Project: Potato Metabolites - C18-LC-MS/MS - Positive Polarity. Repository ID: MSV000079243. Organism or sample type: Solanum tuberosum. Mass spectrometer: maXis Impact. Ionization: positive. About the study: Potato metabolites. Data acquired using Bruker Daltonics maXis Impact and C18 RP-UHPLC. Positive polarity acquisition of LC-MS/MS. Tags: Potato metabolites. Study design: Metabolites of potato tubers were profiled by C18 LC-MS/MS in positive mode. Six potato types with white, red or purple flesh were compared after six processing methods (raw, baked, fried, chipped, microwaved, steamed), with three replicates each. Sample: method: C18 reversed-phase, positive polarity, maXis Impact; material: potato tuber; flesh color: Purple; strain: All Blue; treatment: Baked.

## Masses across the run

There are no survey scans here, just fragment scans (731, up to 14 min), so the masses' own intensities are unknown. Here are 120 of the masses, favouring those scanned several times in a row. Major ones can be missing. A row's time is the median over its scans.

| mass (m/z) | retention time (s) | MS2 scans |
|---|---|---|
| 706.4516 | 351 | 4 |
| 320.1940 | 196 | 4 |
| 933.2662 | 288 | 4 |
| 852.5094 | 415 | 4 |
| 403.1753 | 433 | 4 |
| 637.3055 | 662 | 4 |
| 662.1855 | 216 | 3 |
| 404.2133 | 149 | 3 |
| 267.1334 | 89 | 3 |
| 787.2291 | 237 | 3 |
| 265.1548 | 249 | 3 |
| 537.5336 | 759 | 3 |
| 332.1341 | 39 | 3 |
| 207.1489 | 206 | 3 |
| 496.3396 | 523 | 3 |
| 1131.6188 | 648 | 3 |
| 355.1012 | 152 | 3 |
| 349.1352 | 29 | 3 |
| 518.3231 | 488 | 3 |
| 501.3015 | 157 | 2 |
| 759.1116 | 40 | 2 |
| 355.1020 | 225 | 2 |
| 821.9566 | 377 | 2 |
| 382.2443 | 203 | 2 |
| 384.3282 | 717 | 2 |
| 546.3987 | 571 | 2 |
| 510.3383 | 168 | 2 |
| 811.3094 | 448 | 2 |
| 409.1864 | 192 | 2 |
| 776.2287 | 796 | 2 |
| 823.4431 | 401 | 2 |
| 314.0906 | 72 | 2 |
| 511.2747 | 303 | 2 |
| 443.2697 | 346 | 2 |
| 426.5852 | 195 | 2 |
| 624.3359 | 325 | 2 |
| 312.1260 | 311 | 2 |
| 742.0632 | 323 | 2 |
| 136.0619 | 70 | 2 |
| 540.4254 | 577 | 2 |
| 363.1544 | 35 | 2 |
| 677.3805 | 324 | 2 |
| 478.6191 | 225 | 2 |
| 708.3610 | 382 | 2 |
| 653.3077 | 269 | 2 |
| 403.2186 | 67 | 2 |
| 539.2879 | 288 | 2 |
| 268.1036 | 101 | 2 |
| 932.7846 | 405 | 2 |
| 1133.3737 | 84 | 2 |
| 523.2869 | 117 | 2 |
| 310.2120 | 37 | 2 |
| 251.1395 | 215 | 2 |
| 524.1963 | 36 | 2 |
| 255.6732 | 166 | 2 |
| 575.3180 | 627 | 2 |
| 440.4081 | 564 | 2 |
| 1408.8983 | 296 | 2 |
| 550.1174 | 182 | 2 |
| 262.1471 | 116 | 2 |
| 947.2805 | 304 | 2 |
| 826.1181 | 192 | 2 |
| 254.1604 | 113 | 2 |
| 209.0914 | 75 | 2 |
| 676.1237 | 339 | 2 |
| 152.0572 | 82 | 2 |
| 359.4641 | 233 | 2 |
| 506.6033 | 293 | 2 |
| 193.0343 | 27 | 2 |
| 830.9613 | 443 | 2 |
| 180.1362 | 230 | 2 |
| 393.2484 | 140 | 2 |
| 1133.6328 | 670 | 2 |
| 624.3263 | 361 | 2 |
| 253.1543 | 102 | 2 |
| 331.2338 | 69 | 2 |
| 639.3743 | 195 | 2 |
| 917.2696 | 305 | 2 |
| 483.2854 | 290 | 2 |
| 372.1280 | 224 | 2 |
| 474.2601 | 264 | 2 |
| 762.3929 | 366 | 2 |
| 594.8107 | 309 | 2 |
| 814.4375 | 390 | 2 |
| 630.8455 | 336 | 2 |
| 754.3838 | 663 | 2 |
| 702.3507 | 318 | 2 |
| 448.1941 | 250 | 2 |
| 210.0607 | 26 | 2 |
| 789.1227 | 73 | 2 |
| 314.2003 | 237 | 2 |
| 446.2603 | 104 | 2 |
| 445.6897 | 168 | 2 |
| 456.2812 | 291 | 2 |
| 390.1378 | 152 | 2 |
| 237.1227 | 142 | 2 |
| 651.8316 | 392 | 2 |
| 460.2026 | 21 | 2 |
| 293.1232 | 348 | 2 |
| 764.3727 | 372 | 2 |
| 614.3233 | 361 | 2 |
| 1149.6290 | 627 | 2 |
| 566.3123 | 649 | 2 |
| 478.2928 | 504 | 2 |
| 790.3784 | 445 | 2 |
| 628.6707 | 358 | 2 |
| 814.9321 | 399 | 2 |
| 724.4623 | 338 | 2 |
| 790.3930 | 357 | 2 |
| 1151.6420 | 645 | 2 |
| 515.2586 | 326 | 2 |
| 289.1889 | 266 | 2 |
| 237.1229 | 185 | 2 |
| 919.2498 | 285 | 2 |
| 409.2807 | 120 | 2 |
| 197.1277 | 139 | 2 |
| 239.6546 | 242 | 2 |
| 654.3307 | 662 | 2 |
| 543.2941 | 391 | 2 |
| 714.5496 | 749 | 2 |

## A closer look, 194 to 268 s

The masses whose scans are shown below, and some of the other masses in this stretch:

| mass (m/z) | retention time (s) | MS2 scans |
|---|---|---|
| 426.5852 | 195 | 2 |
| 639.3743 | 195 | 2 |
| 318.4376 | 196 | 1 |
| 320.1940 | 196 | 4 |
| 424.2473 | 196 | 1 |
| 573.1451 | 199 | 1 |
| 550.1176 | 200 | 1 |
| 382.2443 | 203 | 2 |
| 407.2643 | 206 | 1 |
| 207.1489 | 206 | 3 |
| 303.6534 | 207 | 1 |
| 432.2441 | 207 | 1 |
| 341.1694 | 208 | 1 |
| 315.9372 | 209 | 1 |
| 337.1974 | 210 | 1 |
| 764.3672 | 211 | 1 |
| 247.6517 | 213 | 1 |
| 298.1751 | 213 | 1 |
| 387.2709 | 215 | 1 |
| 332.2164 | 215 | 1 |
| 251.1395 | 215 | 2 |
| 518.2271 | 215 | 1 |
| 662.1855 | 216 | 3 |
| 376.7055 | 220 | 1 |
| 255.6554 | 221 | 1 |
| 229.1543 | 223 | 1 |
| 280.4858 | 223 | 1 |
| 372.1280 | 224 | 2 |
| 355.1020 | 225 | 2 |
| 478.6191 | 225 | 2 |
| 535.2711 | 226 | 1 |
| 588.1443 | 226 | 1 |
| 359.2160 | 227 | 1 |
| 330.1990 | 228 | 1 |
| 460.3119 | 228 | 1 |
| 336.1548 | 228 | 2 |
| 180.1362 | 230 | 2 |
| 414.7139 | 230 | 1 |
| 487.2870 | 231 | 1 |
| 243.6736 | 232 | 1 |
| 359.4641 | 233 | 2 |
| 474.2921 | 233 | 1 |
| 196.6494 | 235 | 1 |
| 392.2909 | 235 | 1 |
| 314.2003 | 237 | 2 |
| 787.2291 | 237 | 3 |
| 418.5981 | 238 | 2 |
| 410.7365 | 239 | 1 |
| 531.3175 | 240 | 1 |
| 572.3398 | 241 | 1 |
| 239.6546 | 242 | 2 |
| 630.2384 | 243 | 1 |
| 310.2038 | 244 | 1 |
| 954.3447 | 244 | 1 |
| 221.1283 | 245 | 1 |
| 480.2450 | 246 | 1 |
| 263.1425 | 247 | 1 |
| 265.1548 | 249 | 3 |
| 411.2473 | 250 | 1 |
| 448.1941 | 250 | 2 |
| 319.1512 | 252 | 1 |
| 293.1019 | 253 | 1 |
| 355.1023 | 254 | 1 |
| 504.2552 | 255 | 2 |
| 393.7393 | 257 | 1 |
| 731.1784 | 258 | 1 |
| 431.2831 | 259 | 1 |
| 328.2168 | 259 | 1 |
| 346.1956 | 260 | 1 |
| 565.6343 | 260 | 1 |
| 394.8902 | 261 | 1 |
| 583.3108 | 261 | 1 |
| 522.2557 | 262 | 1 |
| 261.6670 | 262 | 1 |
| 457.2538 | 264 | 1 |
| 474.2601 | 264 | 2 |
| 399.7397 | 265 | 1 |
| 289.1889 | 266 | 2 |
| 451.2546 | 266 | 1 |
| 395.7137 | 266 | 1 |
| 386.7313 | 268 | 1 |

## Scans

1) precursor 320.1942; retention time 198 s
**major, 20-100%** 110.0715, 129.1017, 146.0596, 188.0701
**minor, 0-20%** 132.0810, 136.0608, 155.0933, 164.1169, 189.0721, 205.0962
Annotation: No formula scored well. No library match.

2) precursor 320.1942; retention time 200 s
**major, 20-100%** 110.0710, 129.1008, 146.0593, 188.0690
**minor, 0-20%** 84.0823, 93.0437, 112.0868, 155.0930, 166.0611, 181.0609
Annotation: No formula scored well. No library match.

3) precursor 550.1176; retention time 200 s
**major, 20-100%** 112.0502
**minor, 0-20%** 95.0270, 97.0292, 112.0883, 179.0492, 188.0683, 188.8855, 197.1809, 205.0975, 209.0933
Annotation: [M+H]+ of C18H24N5O13P; a weak lead is Nc1ccn(C2OC(COP(=O)(O)OC3C(O)C(CO)OC3n3ccc(=O)[nH]c3=O)C(O)C2O)c(=O)n1 or something close to it. Likely class: Pyrimidine nucleotides. This scan alone may not settle the call.
Assigned peaks: 97.0292 C5H5O2+; 112.0502 C4H6N3O+

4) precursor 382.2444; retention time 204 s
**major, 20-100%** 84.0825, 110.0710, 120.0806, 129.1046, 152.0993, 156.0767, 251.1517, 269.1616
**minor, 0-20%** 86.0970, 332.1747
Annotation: Tentative composition C18H32N5O4+.
Assigned peaks: 86.0970 C5H12N+; 110.0710 C5H8N3+; 156.0767 C6H10N3O2+; 269.1616 C12H21N4O3+ (loss of C6H11NO)
Ranked candidates for C18H31N5O4 [M+H]+: CC(C)CC(N)C(=O)NC(CC(C)C)C(=O)NC(Cc1cnc[nH]1)C(=O)O: 0.14; CCC(C)C(N)C(=O)NC(C(=O)NC(Cc1cnc[nH]1)C(=O)O)C(C)CC: 0.09; CC(C)CC(N)C(=O)NC(Cc1cnc[nH]1)C(=O)NC(CC(C)C)C(=O)O: 0.09; CCC(C)C(NC(=O)C(N)CC(C)C)C(=O)NC(Cc1cnc[nH]1)C(=O)O: 0.08; CC(C)CC(NC(=O)C(CC(C)C)NC(=O)C(N)Cc1cnc[nH]1)C(=O)O: 0.07; none of these: 0.53

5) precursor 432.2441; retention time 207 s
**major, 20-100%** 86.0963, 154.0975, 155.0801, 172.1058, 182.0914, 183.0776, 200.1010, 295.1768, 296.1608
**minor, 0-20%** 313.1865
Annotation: Ion C18H34N5O7+, likely [M+H]+ of C18H33N5O7; structure open.
Assigned peaks: 86.0963 C5H12N+; 154.0975 C7H12N3O+; 182.0914 C8H12N3O2+; 183.0776 C8H11N2O3+; 296.1608 C14H22N3O4+ (loss of C4H12N2O3); 313.1865 C14H25N4O4+ (loss of C4H9NO3)
Ranked candidates for C18H33N5O7 [M+H]+: CC(C)CC(NC(=O)C(C)NC(=O)C(N)CCC(N)=O)C(=O)NC(C(=O)O)C(C)O (in silico): 0.12; CCC(C)C(NC(=O)C(C)NC(=O)C(N)CCC(N)=O)C(=O)NC(C(=O)O)C(C)O (in silico): 0.04; none of these: 0.84

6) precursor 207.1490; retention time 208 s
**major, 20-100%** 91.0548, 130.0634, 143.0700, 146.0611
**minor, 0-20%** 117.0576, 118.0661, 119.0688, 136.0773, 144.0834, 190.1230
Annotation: Ion C12H19N2O+, likely [M+H]+ of C12H18N2O; structure open. Likely class: Benzene and substituted derivatives. This scan alone may not settle the call.
Assigned peaks: 91.0548 C7H7+ (loss of C5H12N2O); 118.0661 C8H8N+ (loss of C4H11NO); 190.1230 C12H16NO+ (loss of NH3)
Ranked candidates for C12H18N2O [M+H]+: N-(4-aminobutyl)-2-phenylacetamide, NCCCCNC(=O)Cc1ccccc1 (in silico): 0.19; none of these: 0.81

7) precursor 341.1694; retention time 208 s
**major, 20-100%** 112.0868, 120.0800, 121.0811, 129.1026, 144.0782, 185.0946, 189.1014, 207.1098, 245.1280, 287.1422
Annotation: No formula scored well. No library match.

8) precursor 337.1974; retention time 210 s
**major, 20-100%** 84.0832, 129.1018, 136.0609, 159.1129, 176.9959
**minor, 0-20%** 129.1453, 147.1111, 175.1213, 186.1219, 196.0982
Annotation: No formula scored well. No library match.

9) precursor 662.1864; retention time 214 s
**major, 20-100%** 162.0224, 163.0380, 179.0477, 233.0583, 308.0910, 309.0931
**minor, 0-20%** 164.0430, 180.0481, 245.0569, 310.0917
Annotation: Ion C26H36N3O15S+, likely [M+H]+ of C26H35N3O15S; structure open. Likely class: Carboxylic acids and derivatives.
Assigned peaks: 162.0224 C5H8NO3S+; 163.0380 C9H7O3+

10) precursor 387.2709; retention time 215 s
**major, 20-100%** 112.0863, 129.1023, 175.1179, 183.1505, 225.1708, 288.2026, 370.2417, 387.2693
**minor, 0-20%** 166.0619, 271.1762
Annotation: Ion C17H35N6O4+, likely [M+H]+ of C17H34N6O4; structure open.
Assigned peaks: 112.0863 C5H10N3+; 166.0619 C7H8N3O2+; 175.1179 C6H15N4O2+; 183.1505 C10H19N2O+; 225.1708 C11H21N4O+ (loss of C6H14N2O3); 271.1762 C12H23N4O3+ (loss of C5H12N2O); 288.2026 C12H26N5O3+ (loss of C5H9NO); 370.2417 C17H32N5O4+ (loss of NH3); 387.2693 C17H35N6O4+ (precursor)

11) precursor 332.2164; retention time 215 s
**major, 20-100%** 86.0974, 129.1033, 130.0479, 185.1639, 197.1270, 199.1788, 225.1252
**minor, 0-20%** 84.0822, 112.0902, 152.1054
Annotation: Low-mass fragments fit 86.0974 C5H12N+. Commonly read as 86.0974 (leucine or isoleucine immonium), though other structures fit. No formula scored well. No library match.

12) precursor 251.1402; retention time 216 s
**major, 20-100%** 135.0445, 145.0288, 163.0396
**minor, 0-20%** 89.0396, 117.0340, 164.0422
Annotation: Likely Caffeoyl putrescin, NCCCCNC(=O)C=Cc1ccc(O)c(O)c1 (C13H18N2O3, [M+H]+). Likely class: Cinnamic acids and derivatives.
Assigned peaks: 89.0396 C7H5+ (loss of C6H14N2O3); 117.0340 C8H5O+ (loss of C5H14N2O2); 135.0445 C8H7O2+ from *C=Cc1ccc(O)c(O)c1; 163.0396 C9H7O3+ caffeoyl acylium
Ranked candidates for C13H18N2O3 [M+H]+: Caffeoyl putrescin, NCCCCNC(=O)C=Cc1ccc(O)c(O)c1: 0.88; none of these: 0.12

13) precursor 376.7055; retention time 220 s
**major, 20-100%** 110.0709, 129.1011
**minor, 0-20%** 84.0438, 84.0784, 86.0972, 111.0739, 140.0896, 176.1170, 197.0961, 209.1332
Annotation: Low-mass fragments fit 86.0972 C5H12N+. Commonly read as 86.0972 (leucine or isoleucine immonium), though other structures fit. No formula scored well. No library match.

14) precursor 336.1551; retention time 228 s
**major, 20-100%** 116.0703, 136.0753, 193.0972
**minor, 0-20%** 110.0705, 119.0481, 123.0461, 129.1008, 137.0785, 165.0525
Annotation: [M+H]+ of C16H21N3O5; a weak lead is Gly-Tyr-Pro, NCC(=O)NC(Cc1ccc(O)cc1)C(=O)N1CCCC1C(=O)O or something close to it. Likely class: Carboxylic acids and derivatives.
Assigned peaks: 110.0705 C5H8N3+; 116.0703 C5H10NO2+; 119.0481 C8H7O+; 136.0753 C8H10NO+; 193.0972 C10H13N2O2+ (loss of C6H9NO3)
Ranked candidates for C16H21N3O5 [M+H]+: Gly-Tyr-Pro, NCC(=O)NC(Cc1ccc(O)cc1)C(=O)N1CCCC1C(=O)O: 0.43; Tyr-Gly-Pro, NC(Cc1ccc(O)cc1)C(=O)NCC(=O)N1CCCC1C(=O)O: 0.05; none of these: 0.52

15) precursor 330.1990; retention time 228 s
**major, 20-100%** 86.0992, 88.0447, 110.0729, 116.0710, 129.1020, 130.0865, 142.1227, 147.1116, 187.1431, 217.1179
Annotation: Low-mass fragments fit 147.1116 C6H15N2O2+, 116.0710 C5H10NO2+. No formula scored well. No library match.

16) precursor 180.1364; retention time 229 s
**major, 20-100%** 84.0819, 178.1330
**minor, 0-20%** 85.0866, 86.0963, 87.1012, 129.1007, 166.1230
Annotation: Tentative composition C11H18NO+. This spectrum alone may not be enough to confirm it.
Assigned peaks: 84.0819 C5H10N+ (loss of C6H8O); 86.0963 C5H12N+ (loss of C6H6O); 166.1230 C10H16NO+ (loss of CH2)

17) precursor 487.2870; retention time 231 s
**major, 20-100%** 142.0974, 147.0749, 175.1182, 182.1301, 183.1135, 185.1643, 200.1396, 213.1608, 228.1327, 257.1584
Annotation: Ion C21H39N6O7+, likely [M+H]+ of C21H38N6O7; structure open. Likely class: Polypeptides.
Assigned peaks: 142.0974 C6H12N3O+; 175.1182 C6H15N4O2+; 183.1135 C9H15N2O2+; 185.1643 C10H21N2O+; 200.1396 C9H18N3O2+; 213.1608 C11H21N2O2+
Ranked candidates for C21H38N6O7 [M+H]+: CCC(C)C(NC(=O)C(NC(=O)C(N)CCC(N)=O)C(C)C)C(=O)NC(CCC(N)=O)C(=O)O (in silico): 0.07; CC(C)CC(NC(=O)C(NC(=O)C(N)CCC(N)=O)C(C)C)C(=O)NC(CCC(N)=O)C(=O)O (in silico): 0.03; none of these: 0.90

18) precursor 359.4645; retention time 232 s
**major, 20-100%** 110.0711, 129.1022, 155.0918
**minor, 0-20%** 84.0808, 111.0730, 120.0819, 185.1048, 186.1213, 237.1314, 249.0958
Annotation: Low-mass fragments fit 84.0808 C5H10N+. Commonly read as 84.0808 (lysine or pipecolate immonium), though other structures fit. No formula scored well. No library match.

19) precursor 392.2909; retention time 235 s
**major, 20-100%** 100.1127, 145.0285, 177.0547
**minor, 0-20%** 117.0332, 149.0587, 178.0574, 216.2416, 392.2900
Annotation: Ion C22H38N3O3+, likely [M+H]+ of C22H37N3O3; structure open.
Assigned peaks: 100.1127 C6H14N+; 117.0332 C8H5O+; 145.0285 C9H5O2+; 149.0587 C9H9O2+; 177.0547 C10H9O3+; 216.2416 C12H30N3+ (loss of C10H8O3); 392.2900 C22H38N3O3+ (precursor)
Ranked candidates for C22H37N3O3 [M+H]+: COc1cc(C=CC(=O)N(CCCCN(C)C)CCCCN(C)C)ccc1O (in silico): 0.21; none of these: 0.79

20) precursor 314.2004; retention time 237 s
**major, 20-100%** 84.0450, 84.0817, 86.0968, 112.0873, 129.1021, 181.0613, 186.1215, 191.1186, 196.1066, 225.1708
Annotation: Low-mass fragments fit 86.0968 C5H12N+, 84.0817 C5H10N+, 84.0450 C4H6NO+. Commonly read as 86.0968 (leucine or isoleucine immonium), 84.0817 (lysine or pipecolate immonium), 84.0450 (glutamate or glutamine fragment), though other structures fit. No formula scored well. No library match.

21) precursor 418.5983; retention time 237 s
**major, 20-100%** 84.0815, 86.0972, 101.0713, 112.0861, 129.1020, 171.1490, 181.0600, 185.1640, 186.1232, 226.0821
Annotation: Low-mass fragments fit 101.0713 C4H9N2O+, 86.0972 C5H12N+, 84.0815 C5H10N+. Commonly read as 86.0972 (leucine or isoleucine immonium), 84.0815 (lysine or pipecolate immonium), though other structures fit. No formula scored well. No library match.

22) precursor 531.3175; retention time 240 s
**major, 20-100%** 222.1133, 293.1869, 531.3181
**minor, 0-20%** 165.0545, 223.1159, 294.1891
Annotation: Ion formula C28H43N4O6+; adduct and structure open. Likely class: Phenols.
Assigned peaks: 165.0545 C9H9O3+; 222.1133 C12H16NO3+; 293.1869 C16H25N2O3+; 531.3181 C28H43N4O6+ (precursor)

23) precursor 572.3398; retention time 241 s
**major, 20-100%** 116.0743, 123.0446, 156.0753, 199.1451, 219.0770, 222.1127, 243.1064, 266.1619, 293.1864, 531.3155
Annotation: Tentative composition C30H46N5O6+. Another ion of the same compound would help confirm this.
Assigned peaks: 123.0446 C7H7O2+; 156.0753 C6H10N3O2+; 199.1451 C10H19N2O2+; 219.0770 C11H11N2O3+; 222.1127 C12H16NO3+; 293.1864 C16H25N2O3+; 531.3155 C28H43N4O6+ (loss of C2H3N)

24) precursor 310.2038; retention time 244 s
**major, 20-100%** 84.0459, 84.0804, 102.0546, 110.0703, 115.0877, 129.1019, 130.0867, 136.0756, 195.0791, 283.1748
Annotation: Low-mass fragments fit 115.0877 C5H11N2O+, 102.0546 C4H8NO2+, 84.0804 C5H10N+. Commonly read as 84.0804 (lysine or pipecolate immonium), though other structures fit. No formula scored well. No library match.

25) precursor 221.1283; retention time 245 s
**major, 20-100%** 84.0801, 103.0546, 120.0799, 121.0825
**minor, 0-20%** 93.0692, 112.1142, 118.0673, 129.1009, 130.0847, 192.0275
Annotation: Tentative composition C12H17N2O2+.
Assigned peaks: 84.0801 C5H10N+ (loss of C7H7NO2); 93.0692 C7H9+ (loss of C5H8N2O2); 103.0546 C8H7+ (loss of C4H10N2O2)
Ranked candidates for C12H16N2O2 [M+H]+: 2-acetamido-N-methyl-3-phenylpropanamide, CNC(=O)C(Cc1ccccc1)NC(C)=O: 0.14; N-(3-hydroxyimino-1-phenylbutan-2-yl)acetamide, CC(=O)NC(Cc1ccccc1)C(C)=NO: 0.05; none of these: 0.81

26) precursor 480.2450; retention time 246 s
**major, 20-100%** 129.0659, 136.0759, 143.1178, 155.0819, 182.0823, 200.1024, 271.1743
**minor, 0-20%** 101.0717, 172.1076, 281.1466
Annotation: Ion C22H34N5O7+, likely [M+H]+ of C22H33N5O7; structure open. Likely class: Polypeptides.
Assigned peaks: 101.0717 C4H9N2O+; 129.0659 C5H9N2O2+; 136.0759 C8H10NO+; 143.1178 C7H15N2O+; 155.0819 C7H11N2O2+; 172.1076 C7H14N3O2+; 182.0823 C9H12NO3+; 200.1024 C8H14N3O3+; 271.1743 C12H23N4O3+; 281.1466 C9H21N4O6+ (loss of C13H13NO)
Ranked candidates for C22H33N5O7 [M+H]+: CC(N)C(=O)NCC(=O)NC(C)C(=O)NC(C(=O)NC(Cc1ccc(O)cc1)C(=O)O)C(C)C (in silico): 0.13; CC(NC(=O)C(N)CCC(N)=O)C(=O)NC(C(=O)NC(Cc1ccc(O)cc1)C(=O)O)C(C)C (in silico): 0.04; none of these: 0.83

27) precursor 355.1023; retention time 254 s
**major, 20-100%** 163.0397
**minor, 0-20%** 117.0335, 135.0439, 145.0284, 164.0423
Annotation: [M+H]+ of Chlorogenic Acid (C16H18O9); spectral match. O=C(C=Cc1ccc(O)c(O)c1)OC1CC(O)(C(=O)O)CC(O)C1O Alternative with the same formula: Cryptochlorogenic acid (O=C(C=Cc1ccc(O)c(O)c1)OC1C(O)CC(O)(C(=O)O)CC1O). Compound class: Organic oxygen compounds > Organooxygen compounds.
Assigned peaks: 117.0335 C8H5O+; 135.0439 C8H7O2+; 145.0284 C9H5O2+; 163.0397 C9H7O3+ (loss of C7H12O6)

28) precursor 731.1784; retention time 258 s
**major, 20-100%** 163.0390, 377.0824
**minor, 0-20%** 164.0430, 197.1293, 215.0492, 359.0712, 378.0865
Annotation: Elutes with scan 27, and the two masses fit one molecule, C16H18O9, as [M+H]+ there and [2M+Na]+ here. The ion is then C32H36NaO18+.
Assigned peaks: 163.0390 C9H7O3+

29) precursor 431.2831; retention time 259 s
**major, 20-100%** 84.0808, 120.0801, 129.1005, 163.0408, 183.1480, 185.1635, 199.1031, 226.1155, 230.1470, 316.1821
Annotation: Low-mass fragments fit 84.0808 C5H10N+. Commonly read as 84.0808 (lysine or pipecolate immonium), though other structures fit. No formula scored well. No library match.

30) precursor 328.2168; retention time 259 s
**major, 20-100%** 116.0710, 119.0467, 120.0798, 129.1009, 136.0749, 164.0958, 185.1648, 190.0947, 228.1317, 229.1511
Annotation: Low-mass fragments fit 116.0710 C5H10NO2+. No formula scored well. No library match.

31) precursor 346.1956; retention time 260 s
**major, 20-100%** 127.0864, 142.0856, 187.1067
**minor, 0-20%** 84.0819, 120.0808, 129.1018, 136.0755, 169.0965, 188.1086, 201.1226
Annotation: Ion C15H28N3O6+, likely [M+H]+ of C15H27N3O6; structure open.
Assigned peaks: 84.0819 C5H10N+; 127.0864 C6H11N2O+; 136.0755 C8H10NO+; 142.0856 C7H12NO2+; 169.0965 C8H13N2O2+ (loss of C7H15NO4); 187.1067 C8H15N2O3+ (loss of C7H13NO3); 201.1226 C9H17N2O3+ (loss of C6H11NO3)

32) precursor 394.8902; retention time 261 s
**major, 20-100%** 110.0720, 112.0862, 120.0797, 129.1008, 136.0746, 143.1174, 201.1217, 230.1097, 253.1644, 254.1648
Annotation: No formula scored well. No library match.

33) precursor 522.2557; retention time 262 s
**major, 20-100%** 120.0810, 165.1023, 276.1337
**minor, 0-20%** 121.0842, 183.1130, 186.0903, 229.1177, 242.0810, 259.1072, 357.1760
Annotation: Ion C24H36N5O8+, likely [M+H]+ of C24H35N5O8; structure open.
Assigned peaks: 165.1023 C9H13N2O+; 183.1130 C9H15N2O2+; 186.0903 C12H12NO+; 229.1177 C10H17N2O4+; 242.0810 C14H12NO3+; 259.1072 C14H15N2O3+; 276.1337 C14H18N3O3+; 357.1760 C15H25N4O6+ (loss of C9H11NO2)
Ranked candidates for C24H35N5O8 [M+H]+: CC(C)C(NC(=O)C(CCC(=O)O)NC(=O)C(CCC(N)=O)NC(=O)C(N)Cc1ccccc1)C(=O)O (in silico): 0.21; none of these: 0.79

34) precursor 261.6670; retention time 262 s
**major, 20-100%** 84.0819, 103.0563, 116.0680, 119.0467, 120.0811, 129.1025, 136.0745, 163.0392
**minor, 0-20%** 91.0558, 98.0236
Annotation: No formula scored well. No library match.

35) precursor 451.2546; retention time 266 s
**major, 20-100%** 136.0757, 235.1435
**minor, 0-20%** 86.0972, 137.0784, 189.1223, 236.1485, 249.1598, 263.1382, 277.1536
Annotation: Ion C22H35N4O6+, likely [M+H]+ of C22H34N4O6; structure open. Likely class: Polypeptides.
Assigned peaks: 86.0972 C5H12N+; 136.0757 C8H10NO+; 189.1223 C8H17N2O3+; 235.1435 C13H19N2O2+; 249.1598 C14H21N2O2+; 263.1382 C14H19N2O3+ (loss of C8H16N2O3); 277.1536 C15H21N2O3+ (loss of C7H14N2O3)

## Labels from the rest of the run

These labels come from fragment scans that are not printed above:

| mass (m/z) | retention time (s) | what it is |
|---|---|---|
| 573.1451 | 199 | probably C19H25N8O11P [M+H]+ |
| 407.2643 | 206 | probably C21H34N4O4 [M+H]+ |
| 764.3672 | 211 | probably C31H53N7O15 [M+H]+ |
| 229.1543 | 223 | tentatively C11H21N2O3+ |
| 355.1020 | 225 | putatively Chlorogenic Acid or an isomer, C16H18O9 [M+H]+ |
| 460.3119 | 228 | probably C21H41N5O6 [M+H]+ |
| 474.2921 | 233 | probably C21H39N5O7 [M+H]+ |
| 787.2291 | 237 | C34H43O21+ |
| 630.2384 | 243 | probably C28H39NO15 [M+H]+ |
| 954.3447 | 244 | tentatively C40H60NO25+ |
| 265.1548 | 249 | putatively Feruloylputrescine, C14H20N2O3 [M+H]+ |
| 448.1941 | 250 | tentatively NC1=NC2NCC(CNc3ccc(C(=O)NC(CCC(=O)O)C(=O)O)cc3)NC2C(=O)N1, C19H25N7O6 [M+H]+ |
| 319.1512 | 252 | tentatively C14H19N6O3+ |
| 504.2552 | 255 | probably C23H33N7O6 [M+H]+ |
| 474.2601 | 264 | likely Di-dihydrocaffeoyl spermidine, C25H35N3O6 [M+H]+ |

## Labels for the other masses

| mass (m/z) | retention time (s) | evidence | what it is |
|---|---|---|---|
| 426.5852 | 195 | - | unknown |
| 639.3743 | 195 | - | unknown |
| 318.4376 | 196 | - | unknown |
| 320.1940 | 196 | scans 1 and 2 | unknown |
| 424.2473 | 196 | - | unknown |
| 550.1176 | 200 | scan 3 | tentatively Nc1ccn(C2OC(COP(=O)(O)OC3C(O)C(CO)OC3n3ccc(=O)[nH]c3=O)C(O)C2O)c(=O)n1 or an isomer, C18H24N5O13P [M+H]+ |
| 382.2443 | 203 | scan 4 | tentatively C18H32N5O4+ |
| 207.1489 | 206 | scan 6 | probably C12H18N2O [M+H]+ |
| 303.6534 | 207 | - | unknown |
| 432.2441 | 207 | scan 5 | probably C18H33N5O7 [M+H]+ |
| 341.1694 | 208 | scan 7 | unknown |
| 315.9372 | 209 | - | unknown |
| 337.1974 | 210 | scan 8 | unknown |
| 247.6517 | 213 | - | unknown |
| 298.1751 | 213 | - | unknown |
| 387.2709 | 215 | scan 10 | probably C17H34N6O4 [M+H]+ |
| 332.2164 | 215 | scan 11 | unknown |
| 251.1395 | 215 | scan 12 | likely Caffeoyl putrescin, C13H18N2O3 [M+H]+ |
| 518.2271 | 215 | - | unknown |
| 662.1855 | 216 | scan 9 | probably C26H35N3O15S [M+H]+ |
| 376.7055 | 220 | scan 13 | unknown |
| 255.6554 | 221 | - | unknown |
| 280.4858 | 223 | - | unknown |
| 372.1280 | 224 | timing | probably [M+NH4]+ of the molecule that gives 355.1020 (putatively Chlorogenic Acid or an isomer) |
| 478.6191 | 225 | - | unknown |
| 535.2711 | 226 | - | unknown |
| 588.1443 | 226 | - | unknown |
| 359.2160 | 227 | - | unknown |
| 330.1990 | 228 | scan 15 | unknown |
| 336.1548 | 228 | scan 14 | tentatively Gly-Tyr-Pro or an isomer, C16H21N3O5 [M+H]+ |
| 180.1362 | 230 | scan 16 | tentatively C11H18NO+ |
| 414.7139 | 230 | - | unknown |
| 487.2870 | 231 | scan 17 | probably C21H38N6O7 [M+H]+ |
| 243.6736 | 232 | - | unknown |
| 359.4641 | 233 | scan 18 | unknown |
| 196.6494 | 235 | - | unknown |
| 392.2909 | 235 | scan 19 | probably C22H37N3O3 [M+H]+ |
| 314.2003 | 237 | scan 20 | unknown |
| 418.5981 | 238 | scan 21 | unknown |
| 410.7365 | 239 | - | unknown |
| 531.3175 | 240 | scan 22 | C28H43N4O6+ |
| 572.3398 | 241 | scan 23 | tentatively C30H46N5O6+ |
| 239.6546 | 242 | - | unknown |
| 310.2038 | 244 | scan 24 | unknown |
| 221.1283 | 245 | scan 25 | tentatively C12H17N2O2+ |
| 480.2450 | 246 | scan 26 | probably C22H33N5O7 [M+H]+ |
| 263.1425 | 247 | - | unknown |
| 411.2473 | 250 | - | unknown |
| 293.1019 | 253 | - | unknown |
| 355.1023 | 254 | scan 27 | putatively Chlorogenic Acid or an isomer, C16H18O9 [M+H]+ |
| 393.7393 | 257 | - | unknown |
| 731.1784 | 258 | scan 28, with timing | probably [2M+Na]+ of the molecule that gives 355.1023 (putatively Chlorogenic Acid or an isomer) |
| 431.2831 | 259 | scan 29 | unknown |
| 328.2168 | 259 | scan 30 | unknown |
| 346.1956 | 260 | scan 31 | probably C15H27N3O6 [M+H]+ |
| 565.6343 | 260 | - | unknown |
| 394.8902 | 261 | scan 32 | unknown |
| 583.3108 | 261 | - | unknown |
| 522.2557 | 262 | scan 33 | probably C24H35N5O8 [M+H]+ |
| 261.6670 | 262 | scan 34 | unknown |
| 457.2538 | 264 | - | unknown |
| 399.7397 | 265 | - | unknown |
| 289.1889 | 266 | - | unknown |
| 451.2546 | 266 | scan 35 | probably C22H34N4O6 [M+H]+ |
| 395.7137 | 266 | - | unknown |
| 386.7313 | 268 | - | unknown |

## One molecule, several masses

- At 225 s, 2 masses probably come from one molecule, putatively Chlorogenic Acid or an isomer (C16H18O9): 355.1020 [M+H]+ and 372.1280 [M+NH4]+.
- At 254 s, 2 masses probably come from one molecule, putatively Chlorogenic Acid or an isomer (C16H18O9): 355.1023 [M+H]+ and 731.1784 [2M+Na]+.